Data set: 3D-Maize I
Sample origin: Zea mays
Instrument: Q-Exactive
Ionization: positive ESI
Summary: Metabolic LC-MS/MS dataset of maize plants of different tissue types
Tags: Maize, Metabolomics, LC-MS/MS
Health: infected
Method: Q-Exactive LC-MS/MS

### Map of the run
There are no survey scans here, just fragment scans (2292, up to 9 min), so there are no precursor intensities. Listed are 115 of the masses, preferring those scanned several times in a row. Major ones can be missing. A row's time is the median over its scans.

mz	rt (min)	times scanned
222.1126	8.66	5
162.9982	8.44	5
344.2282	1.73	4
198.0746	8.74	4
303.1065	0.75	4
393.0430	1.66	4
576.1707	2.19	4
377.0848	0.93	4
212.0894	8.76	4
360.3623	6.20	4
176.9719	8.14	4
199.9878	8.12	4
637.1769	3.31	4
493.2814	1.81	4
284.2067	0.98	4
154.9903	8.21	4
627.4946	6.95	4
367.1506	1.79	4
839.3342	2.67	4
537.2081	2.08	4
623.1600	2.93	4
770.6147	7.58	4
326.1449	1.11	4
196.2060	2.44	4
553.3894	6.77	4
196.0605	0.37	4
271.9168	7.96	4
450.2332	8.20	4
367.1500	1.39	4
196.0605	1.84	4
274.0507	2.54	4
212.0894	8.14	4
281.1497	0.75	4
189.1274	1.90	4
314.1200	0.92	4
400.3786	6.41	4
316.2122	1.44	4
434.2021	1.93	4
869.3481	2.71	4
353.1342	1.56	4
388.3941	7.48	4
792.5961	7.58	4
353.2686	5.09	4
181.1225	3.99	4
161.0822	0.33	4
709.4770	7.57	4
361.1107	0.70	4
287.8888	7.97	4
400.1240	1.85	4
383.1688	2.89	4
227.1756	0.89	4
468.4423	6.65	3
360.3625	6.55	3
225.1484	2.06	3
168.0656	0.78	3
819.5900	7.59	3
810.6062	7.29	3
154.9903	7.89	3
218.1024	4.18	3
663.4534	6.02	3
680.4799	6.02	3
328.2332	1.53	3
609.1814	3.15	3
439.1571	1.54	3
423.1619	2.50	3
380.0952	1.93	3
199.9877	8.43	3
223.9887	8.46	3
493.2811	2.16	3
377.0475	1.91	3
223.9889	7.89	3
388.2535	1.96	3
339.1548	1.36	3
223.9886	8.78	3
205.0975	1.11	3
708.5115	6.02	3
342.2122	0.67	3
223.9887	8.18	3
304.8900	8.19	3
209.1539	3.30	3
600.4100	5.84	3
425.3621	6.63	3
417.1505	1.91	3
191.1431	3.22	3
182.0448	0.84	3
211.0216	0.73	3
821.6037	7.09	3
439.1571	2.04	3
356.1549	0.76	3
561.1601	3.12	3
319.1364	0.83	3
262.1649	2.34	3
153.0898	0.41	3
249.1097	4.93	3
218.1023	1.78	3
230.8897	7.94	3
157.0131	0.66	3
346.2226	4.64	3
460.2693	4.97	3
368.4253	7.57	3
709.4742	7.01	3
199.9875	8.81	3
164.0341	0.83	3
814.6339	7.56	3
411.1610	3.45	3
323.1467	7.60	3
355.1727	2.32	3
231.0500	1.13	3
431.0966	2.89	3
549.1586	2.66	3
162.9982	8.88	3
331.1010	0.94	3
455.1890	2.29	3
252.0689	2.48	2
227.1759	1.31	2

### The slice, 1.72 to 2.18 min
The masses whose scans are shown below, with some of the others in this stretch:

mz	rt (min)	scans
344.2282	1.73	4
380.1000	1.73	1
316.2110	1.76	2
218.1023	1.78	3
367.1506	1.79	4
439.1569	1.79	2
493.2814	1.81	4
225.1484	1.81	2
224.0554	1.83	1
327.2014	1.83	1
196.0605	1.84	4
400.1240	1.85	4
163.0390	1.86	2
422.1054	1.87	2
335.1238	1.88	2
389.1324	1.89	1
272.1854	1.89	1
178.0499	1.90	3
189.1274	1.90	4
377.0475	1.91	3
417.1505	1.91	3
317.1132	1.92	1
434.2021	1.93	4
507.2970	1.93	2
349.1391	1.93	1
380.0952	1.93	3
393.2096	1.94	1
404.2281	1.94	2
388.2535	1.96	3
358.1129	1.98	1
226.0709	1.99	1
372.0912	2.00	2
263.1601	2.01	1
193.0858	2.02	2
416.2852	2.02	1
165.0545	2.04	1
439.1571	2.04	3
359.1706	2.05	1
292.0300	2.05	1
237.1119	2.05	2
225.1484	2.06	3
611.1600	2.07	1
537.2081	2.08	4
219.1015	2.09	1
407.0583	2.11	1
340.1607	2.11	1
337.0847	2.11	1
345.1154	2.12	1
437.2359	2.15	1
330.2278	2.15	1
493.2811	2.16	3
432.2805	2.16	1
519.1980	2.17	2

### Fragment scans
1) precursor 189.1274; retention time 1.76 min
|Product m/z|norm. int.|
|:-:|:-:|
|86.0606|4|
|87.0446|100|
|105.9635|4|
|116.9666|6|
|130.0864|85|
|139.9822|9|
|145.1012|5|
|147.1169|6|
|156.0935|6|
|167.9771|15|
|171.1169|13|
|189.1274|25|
Tentative composition C13H17O+. Possibly formed in the source. Some main peaks are unassigned, so the spectrum may be mixed.

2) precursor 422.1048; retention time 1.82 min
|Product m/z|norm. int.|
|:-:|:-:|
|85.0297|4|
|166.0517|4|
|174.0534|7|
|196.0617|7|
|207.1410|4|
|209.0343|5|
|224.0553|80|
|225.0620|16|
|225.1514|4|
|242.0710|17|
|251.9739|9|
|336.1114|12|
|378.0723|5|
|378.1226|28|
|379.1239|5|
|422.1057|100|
Ion C17H21NNaO10+, likely [M+Na]+ of C17H21NO10; structure open. A better scan would help confirm this. Estimated probability 0.88.
Peak assignments: 422.1057 C17H21NNaO10+ (precursor); 225.0620 C7H13O8+ (C10H8NNaO2 lost); 224.0553 C10H10NO5+ (C7H11NaO5 lost); 196.0617 C9H10NO4+; 174.0534 C8H9NNaO2+

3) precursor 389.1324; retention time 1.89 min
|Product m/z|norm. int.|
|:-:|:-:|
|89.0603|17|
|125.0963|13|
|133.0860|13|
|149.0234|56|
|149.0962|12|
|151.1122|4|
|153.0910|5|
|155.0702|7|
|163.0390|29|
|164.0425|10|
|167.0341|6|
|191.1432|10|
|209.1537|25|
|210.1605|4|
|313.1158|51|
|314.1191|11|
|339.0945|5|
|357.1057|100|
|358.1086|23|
Ion C17H22N2NaO7+, likely [M+Na]+ of C17H22N2O7; structure open. This ion alone may not settle the call. Estimated probability 0.81.
Peak assignments: 357.1057 C16H18N2NaO6+ (CH4O lost); 313.1158 C15H18N2NaO4+ (C2H4O3 lost); 209.1537 C13H21O2+ (C4HN2NaO5 lost); 191.1432 C13H19O+ (C4H3N2NaO6 lost); 167.0341 C8H7O4+; 163.0390 C9H7O3+; 155.0702 C8H11O3+; 153.0910 C9H13O2+; 151.1122 C10H15O+; 149.0962 C10H13O+; 149.0234 C8H5O3+; 133.0860 C6H13O3+; 125.0963 C8H13O+; 89.0603 C4H9O2+

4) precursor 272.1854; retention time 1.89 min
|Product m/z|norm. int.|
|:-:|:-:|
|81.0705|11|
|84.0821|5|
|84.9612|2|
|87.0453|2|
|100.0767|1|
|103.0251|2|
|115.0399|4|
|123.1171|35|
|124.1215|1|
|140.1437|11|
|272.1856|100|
[M+H]+ of C14H25NO4; a weak lead is COC(=O)CCC(=O)OC1CC(C)(C)NC(C)(C)C1 or something close to it. Estimated probability 0.51.
Peak assignments: 272.1856 C14H26NO4+ (precursor); 140.1437 C9H18N+ (C5H8O4 lost); 123.1171 C9H15+ (C5H11NO4 lost); 115.0399 C5H7O3+ (C9H19NO lost); 100.0767 C5H10NO+ (C9H16O3 lost); 81.0705 C6H9+ (C8H17NO4 lost)
Ranked candidates for C14H25NO4 [M+H]+: COC(=O)CCC(=O)OC1CC(C)(C)NC(C)(C)C1: 0.38; CC1(C)CC(OC(=O)CCCC(=O)O)CC(C)(C)N1: 0.37; not listed: 0.25

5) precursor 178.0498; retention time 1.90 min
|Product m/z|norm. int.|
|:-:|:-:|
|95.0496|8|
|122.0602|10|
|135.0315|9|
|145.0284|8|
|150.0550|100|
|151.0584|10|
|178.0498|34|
Composition C9H8NO3+; not identified further. Estimated probability 1.00.
Peak assignments: 178.0498 C9H8NO3+ (precursor); 150.0550 C8H8NO2+ (CO lost); 122.0602 C7H8NO+ (C2O2 lost); 95.0496 C6H7O+ (C3HNO2 lost)

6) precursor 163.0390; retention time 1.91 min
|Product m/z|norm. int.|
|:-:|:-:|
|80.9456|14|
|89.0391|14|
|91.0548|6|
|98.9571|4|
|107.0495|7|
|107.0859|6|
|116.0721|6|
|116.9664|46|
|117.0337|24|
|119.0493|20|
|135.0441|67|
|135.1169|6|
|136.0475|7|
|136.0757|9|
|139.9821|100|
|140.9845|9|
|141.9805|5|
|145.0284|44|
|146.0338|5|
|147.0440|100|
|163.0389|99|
Tentative composition C9H7O3+. Possibly formed in the source.

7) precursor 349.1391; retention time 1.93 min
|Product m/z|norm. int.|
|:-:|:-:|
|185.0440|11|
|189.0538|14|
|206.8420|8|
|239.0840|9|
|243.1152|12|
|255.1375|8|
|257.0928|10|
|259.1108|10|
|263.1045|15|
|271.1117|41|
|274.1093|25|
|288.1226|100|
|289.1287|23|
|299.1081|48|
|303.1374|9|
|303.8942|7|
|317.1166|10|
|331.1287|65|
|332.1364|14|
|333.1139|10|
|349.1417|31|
Tentative composition C17H21N2O6+. Estimated probability 0.75.
Peak assignments: 349.1417 C17H21N2O6+ (precursor); 332.1364 C17H20N2O5+•; 331.1287 C17H19N2O5+ (H2O lost); 288.1226 C16H18NO4+ (CH3NO2 lost); 257.0928 C14H13N2O3+ (C3H8O3 lost); 185.0440 C8H9O5+ (C9H12N2O lost)

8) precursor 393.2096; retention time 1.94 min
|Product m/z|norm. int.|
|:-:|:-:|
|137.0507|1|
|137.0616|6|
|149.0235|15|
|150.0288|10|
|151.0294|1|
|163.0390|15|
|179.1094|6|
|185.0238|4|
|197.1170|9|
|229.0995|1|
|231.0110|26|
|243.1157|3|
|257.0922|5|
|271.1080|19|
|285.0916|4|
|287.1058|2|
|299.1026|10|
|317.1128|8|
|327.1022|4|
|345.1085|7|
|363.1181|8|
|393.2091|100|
Tentative composition C16H34NaO9+. This ion alone may not settle the call.

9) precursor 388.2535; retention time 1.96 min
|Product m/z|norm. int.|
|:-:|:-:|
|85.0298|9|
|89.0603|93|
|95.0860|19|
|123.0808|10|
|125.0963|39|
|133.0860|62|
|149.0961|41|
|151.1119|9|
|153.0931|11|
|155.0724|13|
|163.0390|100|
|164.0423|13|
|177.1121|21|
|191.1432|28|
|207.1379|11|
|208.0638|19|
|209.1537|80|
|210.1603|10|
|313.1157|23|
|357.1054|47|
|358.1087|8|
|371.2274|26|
[M+NH4]+ of C16H34O9; best candidate, uncertain: Octaethylene glycol, OCCOCCOCCOCCOCCOCCOCCOCCO. Estimated probability 0.58.
Peak assignments: 371.2274 C16H35O9+ (NH3 lost); 209.1537 C13H21O2+; 207.1379 C13H19O2+; 191.1432 C13H19O+; 177.1121 C8H17O4+; 163.0390 C9H7O3+; 155.0724 C11H9N+•; 151.1119 C10H15O+; 149.0961 C10H13O+; 133.0860 C6H13O3+; 125.0963 C8H13O+; 123.0808 C8H11O+; 95.0860 C7H11+; 89.0603 C4H9O2+
Ranked candidates for C16H34O9 [M+NH4]+: Octaethylene glycol, OCCOCCOCCOCCOCCOCCOCCOCCO: 0.58; not listed: 0.42

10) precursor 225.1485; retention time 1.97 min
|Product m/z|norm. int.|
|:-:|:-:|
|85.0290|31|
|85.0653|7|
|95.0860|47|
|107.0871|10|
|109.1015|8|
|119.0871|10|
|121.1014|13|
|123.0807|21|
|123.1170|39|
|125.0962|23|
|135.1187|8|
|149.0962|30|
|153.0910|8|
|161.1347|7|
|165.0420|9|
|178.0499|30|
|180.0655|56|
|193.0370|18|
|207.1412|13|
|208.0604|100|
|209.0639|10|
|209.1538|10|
Ion C13H21O3+, likely [M+H]+ of C13H20O3; structure open.

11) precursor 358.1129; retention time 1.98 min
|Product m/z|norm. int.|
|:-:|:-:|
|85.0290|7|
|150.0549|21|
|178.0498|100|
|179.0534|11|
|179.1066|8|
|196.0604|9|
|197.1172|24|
[M+H]+ of C15H19NO9; a weak lead is HMBOA + O-Hex, COc1ccc2c(c1)OC(OC1OC(CO)C(O)C(O)C1O)C(=O)N2 or something close to it. Estimated probability 0.59.
Peak assignments: 197.1172 C11H17O3+ (C4H3NO6 lost); 196.0604 C9H10NO4+ (C6H10O5 lost); 179.1066 C11H15O2+ (C4H5NO7 lost); 178.0498 C9H8NO3+ (C6H12O6 lost); 150.0549 C8H8NO2+; 85.0290 C4H5O2+
Ranked candidates for C15H19NO9 [M+H]+: HMBOA + O-Hex, COc1ccc2c(c1)OC(OC1OC(CO)C(O)C(O)C1O)C(=O)N2: 0.20; COc1ccc2c(c1)OC(C1(O)COC(CO)C(O)C1O)C(=O)N2O: 0.04; not listed: 0.76

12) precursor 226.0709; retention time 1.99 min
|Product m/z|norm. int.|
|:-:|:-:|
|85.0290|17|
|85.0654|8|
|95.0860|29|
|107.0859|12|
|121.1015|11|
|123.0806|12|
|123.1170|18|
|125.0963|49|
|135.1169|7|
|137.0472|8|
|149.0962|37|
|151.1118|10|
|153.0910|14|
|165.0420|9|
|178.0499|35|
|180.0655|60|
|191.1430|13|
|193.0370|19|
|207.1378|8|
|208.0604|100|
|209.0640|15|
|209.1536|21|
Ion C10H12NO5+, likely [M+H]+ of C10H11NO5; structure open. Estimated probability 0.95.
Peak assignments: 208.0604 C10H10NO4+ (H2O lost); 193.0370 C9H7NO4+•; 180.0655 C9H10NO3+ (CH2O2 lost); 178.0499 C9H8NO3+ (CH4O2 lost); 123.0806 C8H11O+ (C2HNO4 lost); 107.0859 C8H11+ (C2HNO5 lost); 95.0860 C7H11+ (C3HNO5 lost); 85.0654 C5H9O+ (C5H3NO4 lost); 85.0290 C4H5O2+ (C6H7NO3 lost)
Ranked candidates for C10H11NO5 [M+H]+: HM2BOA, COc1ccc2c(c1OC)OC(O)C(=O)N2: 0.35; COc1c(CO)ccc2c1OC(O)C(=O)N2: 0.06; 7-amino-3-hydroxy-4,6-dimethoxy-3H-2-benzofuran-1-one, COc1cc(OC)c2c(c1N)C(=O)OC2O: 0.05; not listed: 0.54

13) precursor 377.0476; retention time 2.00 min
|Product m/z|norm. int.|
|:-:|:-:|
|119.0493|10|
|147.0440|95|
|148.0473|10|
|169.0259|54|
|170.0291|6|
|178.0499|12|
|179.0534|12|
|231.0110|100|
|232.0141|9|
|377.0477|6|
[M+Na]+ of C15H14O10; best candidate, uncertain: O=C(O)CC(O)(C(=O)O)C(OC(=O)C=Cc1ccc(O)cc1)C(=O)O. Estimated probability 0.61.
Peak assignments: 377.0477 C15H14NaO10+ (precursor); 231.0110 C6H8NaO8+ (C9H6O2 lost); 169.0259 C9H6NaO2+; 147.0440 C9H7O2+; 119.0493 C8H7O+
Ranked candidates for C15H14O10 [M+Na]+: O=C(O)CC(O)(C(=O)O)C(OC(=O)C=Cc1ccc(O)cc1)C(=O)O: 0.61; not listed: 0.39

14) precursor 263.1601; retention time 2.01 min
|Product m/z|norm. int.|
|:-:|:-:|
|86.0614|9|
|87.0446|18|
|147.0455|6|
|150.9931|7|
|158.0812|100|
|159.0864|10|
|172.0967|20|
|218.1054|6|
Losses from the precursor: C3H9NO2 to 172.0967. Fragments with one fitting formula: 87.0446 C4H7O2+. Ranked ion formulas (unconfirmed): C11H23N2O5+, score 0.28. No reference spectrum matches.

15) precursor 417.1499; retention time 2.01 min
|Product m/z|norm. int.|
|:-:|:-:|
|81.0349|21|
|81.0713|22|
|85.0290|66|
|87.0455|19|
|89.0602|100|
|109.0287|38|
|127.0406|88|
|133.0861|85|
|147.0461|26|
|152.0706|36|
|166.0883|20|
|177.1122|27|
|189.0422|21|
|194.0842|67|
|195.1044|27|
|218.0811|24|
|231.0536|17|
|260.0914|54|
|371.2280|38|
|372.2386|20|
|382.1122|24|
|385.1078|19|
Appears at about the same time as scan 2, and the two masses fit one molecule, C17H21NO10, as [M+Na]+ there and [M+NH4]+ here. The ion is then C17H25N2O10+.
Peak assignments: 382.1122 C17H20NO9+ (H2O + NH3 lost); 260.0914 C14H14NO4+; 218.0811 C12H12NO3+ (C5H13NO7 lost); 195.1044 C14H13N+•; 194.0842 C13H10N2+•; 189.0422 C10H7NO3+•; 177.1122 C8H17O4+; 152.0706 C8H10NO2+; 133.0861 C6H13O3+; 109.0287 C6H5O2+; 89.0602 C4H9O2+; 85.0290 C4H5O2+
Ranked candidates for C17H21NO10 [M+NH4]+: O=C(O)CC(=O)OCC1OC(N2C(=O)C3CC=CCC3C2=O)C(O)C(O)C1O (in silico): 0.12; not listed: 0.88

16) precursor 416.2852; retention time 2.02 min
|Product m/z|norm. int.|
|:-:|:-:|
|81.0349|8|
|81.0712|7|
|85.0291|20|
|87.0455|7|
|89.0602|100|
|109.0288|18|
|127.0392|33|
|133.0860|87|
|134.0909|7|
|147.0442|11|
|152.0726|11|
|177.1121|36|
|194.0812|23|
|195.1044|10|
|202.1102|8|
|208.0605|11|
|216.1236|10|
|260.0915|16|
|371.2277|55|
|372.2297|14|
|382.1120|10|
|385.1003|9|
Tentative composition C18H42NO9+. Estimated probability 0.82. Class: Organooxygen compounds. A better scan would help confirm this.
Peak assignments: 371.2277 C16H35O9+ (C2H7N lost); 216.1236 C10H18NO4+; 194.0812 C10H12NO3+; 177.1121 C8H17O4+; 147.0442 C9H7O2+; 133.0860 C6H13O3+; 127.0392 C6H7O3+; 109.0288 C6H5O2+; 89.0602 C4H9O2+; 85.0291 C4H5O2+

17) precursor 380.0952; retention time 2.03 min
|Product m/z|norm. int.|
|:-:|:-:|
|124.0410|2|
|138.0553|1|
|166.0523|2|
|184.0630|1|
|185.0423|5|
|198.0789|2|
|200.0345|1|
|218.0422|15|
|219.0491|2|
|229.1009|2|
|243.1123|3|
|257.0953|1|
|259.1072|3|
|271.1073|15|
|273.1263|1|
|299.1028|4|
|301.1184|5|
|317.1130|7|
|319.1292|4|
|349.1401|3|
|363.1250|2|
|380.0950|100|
Elutes with scan 11, and the two masses fit one molecule, C15H19NO9, as [M+H]+ there and [M+Na]+ here. That would make the ion C15H19NNaO9+.

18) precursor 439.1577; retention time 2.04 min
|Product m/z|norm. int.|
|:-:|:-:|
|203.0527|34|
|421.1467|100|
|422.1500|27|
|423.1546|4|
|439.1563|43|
Ion C19H28NaO10+, likely [M+Na]+ of C19H28O10; structure open. This ion alone may not settle the call. Estimated probability 0.89.
Peak assignments: 439.1563 C19H28NaO10+ (precursor); 421.1467 C19H26NaO9+ (H2O lost); 203.0527 C6H12NaO6+

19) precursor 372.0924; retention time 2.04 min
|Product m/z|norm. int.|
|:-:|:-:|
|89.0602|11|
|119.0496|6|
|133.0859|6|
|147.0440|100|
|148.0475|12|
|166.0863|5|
Tentative composition C15H18NO10+. Estimated probability 0.52.
Peak assignments: 166.0863 C9H12NO2+; 147.0440 C9H7O2+; 133.0859 C6H13O3+; 119.0496 C8H7O+; 89.0602 C4H9O2+

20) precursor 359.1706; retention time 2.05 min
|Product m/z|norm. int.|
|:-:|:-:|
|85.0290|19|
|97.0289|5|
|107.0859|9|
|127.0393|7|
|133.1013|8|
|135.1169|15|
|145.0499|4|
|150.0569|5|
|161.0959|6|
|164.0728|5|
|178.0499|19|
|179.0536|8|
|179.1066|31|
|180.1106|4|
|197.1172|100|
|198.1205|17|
[M+H]+ of C17H26O8; a weak lead is CC1(C)CC(OC2OC(CO)C(O)C(O)C2O)CC2(C)OC(=O)C=C12 or something close to it. Estimated probability 0.59. Class: Organooxygen compounds.
Peak assignments: 197.1172 C11H17O3+ (C6H10O5 lost); 179.1066 C11H15O2+ (C6H12O6 lost); 161.0959 C11H13O+ (C6H14O7 lost); 145.0499 C6H9O4+; 135.1169 C10H15+; 133.1013 C10H13+; 127.0393 C6H7O3+; 107.0859 C8H11+; 97.0289 C5H5O2+; 85.0290 C4H5O2+

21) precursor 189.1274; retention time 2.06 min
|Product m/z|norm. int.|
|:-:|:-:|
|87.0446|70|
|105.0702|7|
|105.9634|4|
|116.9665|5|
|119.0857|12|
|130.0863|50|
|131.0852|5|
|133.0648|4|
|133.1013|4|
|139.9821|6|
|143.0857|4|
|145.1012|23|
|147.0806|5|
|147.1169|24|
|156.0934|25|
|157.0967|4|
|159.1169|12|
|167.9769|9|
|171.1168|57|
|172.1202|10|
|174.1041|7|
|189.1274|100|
Composition C13H17O+; not identified further. A better scan would help confirm this. Estimated probability 0.98.
Peak assignments: 189.1274 C13H17O+ (precursor); 171.1168 C13H15+ (H2O lost); 159.1169 C12H15+ (CH2O lost); 156.0934 C12H12+•; 147.1169 C11H15+ (C2H2O lost); 147.0806 C10H11O+ (C3H6 lost); 145.1012 C11H13+ (C2H4O lost); 143.0857 C11H11+ (C2H6O lost); 133.1013 C10H13+ (C3H4O lost); 133.0648 C9H9O+ (C4H8 lost); 131.0852 C10H11+ (C3H6O lost); 119.0857 C9H11+ (C4H6O lost); 105.0702 C8H9+ (C5H8O lost)

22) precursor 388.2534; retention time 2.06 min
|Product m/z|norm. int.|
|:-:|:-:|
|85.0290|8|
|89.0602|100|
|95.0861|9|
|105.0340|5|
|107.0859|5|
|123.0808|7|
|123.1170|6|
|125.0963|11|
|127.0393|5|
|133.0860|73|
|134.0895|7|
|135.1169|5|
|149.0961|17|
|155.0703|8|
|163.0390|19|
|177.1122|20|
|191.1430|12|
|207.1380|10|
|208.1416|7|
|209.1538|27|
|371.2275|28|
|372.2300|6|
[M+NH4]+ of C16H34O9, probably Octaethylene glycol, OCCOCCOCCOCCOCCOCCOCCOCCO. Estimated probability 0.83.
Peak assignments: 371.2275 C16H35O9+ (NH3 lost); 209.1538 C13H21O2+; 207.1380 C13H19O2+; 191.1430 C13H19O+; 177.1122 C8H17O4+; 163.0390 C9H7O3+; 155.0703 C8H11O3+; 149.0961 C10H13O+; 135.1169 C10H15+; 133.0860 C6H13O3+; 127.0393 C6H7O3+; 125.0963 C8H13O+; 123.1170 C9H15+; 123.0808 C8H11O+; 107.0859 C8H11+; 105.0340 C7H5O+; 95.0861 C7H11+; 89.0602 C4H9O2+; 85.0290 C4H5O2+
Ranked candidates for C16H34O9 [M+NH4]+: Octaethylene glycol, OCCOCCOCCOCCOCCOCCOCCOCCO: 0.83; not listed: 0.17

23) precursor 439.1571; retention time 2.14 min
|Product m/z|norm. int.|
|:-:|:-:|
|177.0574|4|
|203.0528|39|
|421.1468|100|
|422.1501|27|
Tentative composition C19H28NaO10+. Estimated probability 0.65.
Peak assignments: 421.1468 C19H26NaO9+ (H2O lost); 203.0528 C6H12NaO6+

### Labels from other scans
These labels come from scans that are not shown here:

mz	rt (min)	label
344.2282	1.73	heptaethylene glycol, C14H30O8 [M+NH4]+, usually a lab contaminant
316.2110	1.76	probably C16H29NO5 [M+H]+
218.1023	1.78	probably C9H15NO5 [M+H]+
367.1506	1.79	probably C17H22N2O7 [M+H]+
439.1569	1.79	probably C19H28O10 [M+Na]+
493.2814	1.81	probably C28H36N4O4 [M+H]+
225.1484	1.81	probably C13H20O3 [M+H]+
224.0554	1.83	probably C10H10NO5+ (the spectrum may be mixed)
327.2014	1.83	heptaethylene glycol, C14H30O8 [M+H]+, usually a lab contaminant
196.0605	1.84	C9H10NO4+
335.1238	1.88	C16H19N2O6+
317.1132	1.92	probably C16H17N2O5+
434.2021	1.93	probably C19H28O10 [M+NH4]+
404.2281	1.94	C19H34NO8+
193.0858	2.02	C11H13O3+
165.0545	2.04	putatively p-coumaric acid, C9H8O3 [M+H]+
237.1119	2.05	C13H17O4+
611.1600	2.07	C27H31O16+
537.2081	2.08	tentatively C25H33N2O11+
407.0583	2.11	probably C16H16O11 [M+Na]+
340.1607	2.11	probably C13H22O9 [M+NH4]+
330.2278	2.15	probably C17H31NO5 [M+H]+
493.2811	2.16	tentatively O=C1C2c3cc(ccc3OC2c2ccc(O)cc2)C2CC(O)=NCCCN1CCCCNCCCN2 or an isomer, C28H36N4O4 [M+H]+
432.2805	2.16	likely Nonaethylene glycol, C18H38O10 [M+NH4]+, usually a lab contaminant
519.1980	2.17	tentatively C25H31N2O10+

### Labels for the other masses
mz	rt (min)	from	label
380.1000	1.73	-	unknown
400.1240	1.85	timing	probably [M+H]+ of the molecule that gives 417.1505 (C17H21NO10)
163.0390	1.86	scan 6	tentatively C9H7O3+
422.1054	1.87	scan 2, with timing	probably [M+Na]+ of the molecule that gives 417.1505 (C17H21NO10)
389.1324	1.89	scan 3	probably C17H22N2O7 [M+Na]+
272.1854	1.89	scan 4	tentatively COC(=O)CCC(=O)OC1CC(C)(C)NC(C)(C)C1 or an isomer, C14H25NO4 [M+H]+, usually a lab contaminant
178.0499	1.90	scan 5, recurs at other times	C9H8NO3+ (perhaps background, or a peak's tail)
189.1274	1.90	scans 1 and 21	tentatively C13H17O+ (the spectrum may be mixed)
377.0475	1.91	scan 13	tentatively O=C(O)CC(O)(C(=O)O)C(OC(=O)C=Cc1ccc(O)cc1)C(=O)O, C15H14O10 [M+Na]+
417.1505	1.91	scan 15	probably C17H21NO10 [M+NH4]+
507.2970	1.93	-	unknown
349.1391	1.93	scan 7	tentatively C17H21N2O6+
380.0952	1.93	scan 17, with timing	probably [M+Na]+ of the molecule that gives 358.1129 (tentatively HMBOA + O-Hex or an isomer)
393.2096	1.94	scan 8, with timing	probably [M+Na]+ of the molecule that gives 388.2535 (likely Octaethylene glycol), usually a lab contaminant
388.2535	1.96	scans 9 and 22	likely Octaethylene glycol, C16H34O9 [M+NH4]+, usually a lab contaminant
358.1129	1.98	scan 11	tentatively HMBOA + O-Hex or an isomer, C15H19NO9 [M+H]+
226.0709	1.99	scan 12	probably C10H11NO5 [M+H]+
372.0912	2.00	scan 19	tentatively C15H18NO10+
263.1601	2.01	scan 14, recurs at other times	unknown (perhaps background, or a peak's tail)
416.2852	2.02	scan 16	tentatively C18H42NO9+
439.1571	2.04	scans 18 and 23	probably C19H28O10 [M+Na]+
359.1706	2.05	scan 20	tentatively CC1(C)CC(OC2OC(CO)C(O)C(O)C2O)CC2(C)OC(=O)C=C12 or an isomer, C17H26O8 [M+H]+
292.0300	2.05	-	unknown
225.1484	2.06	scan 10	probably C13H20O3 [M+H]+
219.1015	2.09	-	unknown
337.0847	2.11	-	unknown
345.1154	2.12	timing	probably [M+Na]+ of the molecule that gives 340.1607 (C13H22O9)
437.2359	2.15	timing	probably [M+Na]+ of the molecule that gives 432.2805 (likely Nonaethylene glycol), usually a lab contaminant

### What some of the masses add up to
- At 1.91 min, 3 masses probably come from one molecule, C17H21NO10: 417.1505 [M+NH4]+, 400.1240 [M+H]+ and 422.1054 [M+Na]+.
- At 1.96 min, 2 masses probably come from one molecule, likely Octaethylene glycol (C16H34O9), usually a lab contaminant: 388.2535 [M+NH4]+ and 393.2096 [M+Na]+.
- At 1.98 min, 2 masses probably come from one molecule, tentatively HMBOA + O-Hex or an isomer (C15H19NO9): 358.1129 [M+H]+ and 380.0952 [M+Na]+.
- At 2.11 min, 2 masses probably come from one molecule, C13H22O9: 340.1607 [M+NH4]+ and 345.1154 [M+Na]+.
- At 2.16 min, 2 masses probably come from one molecule, likely Nonaethylene glycol (C18H38O10), usually a lab contaminant: 432.2805 [M+NH4]+ and 437.2359 [M+Na]+.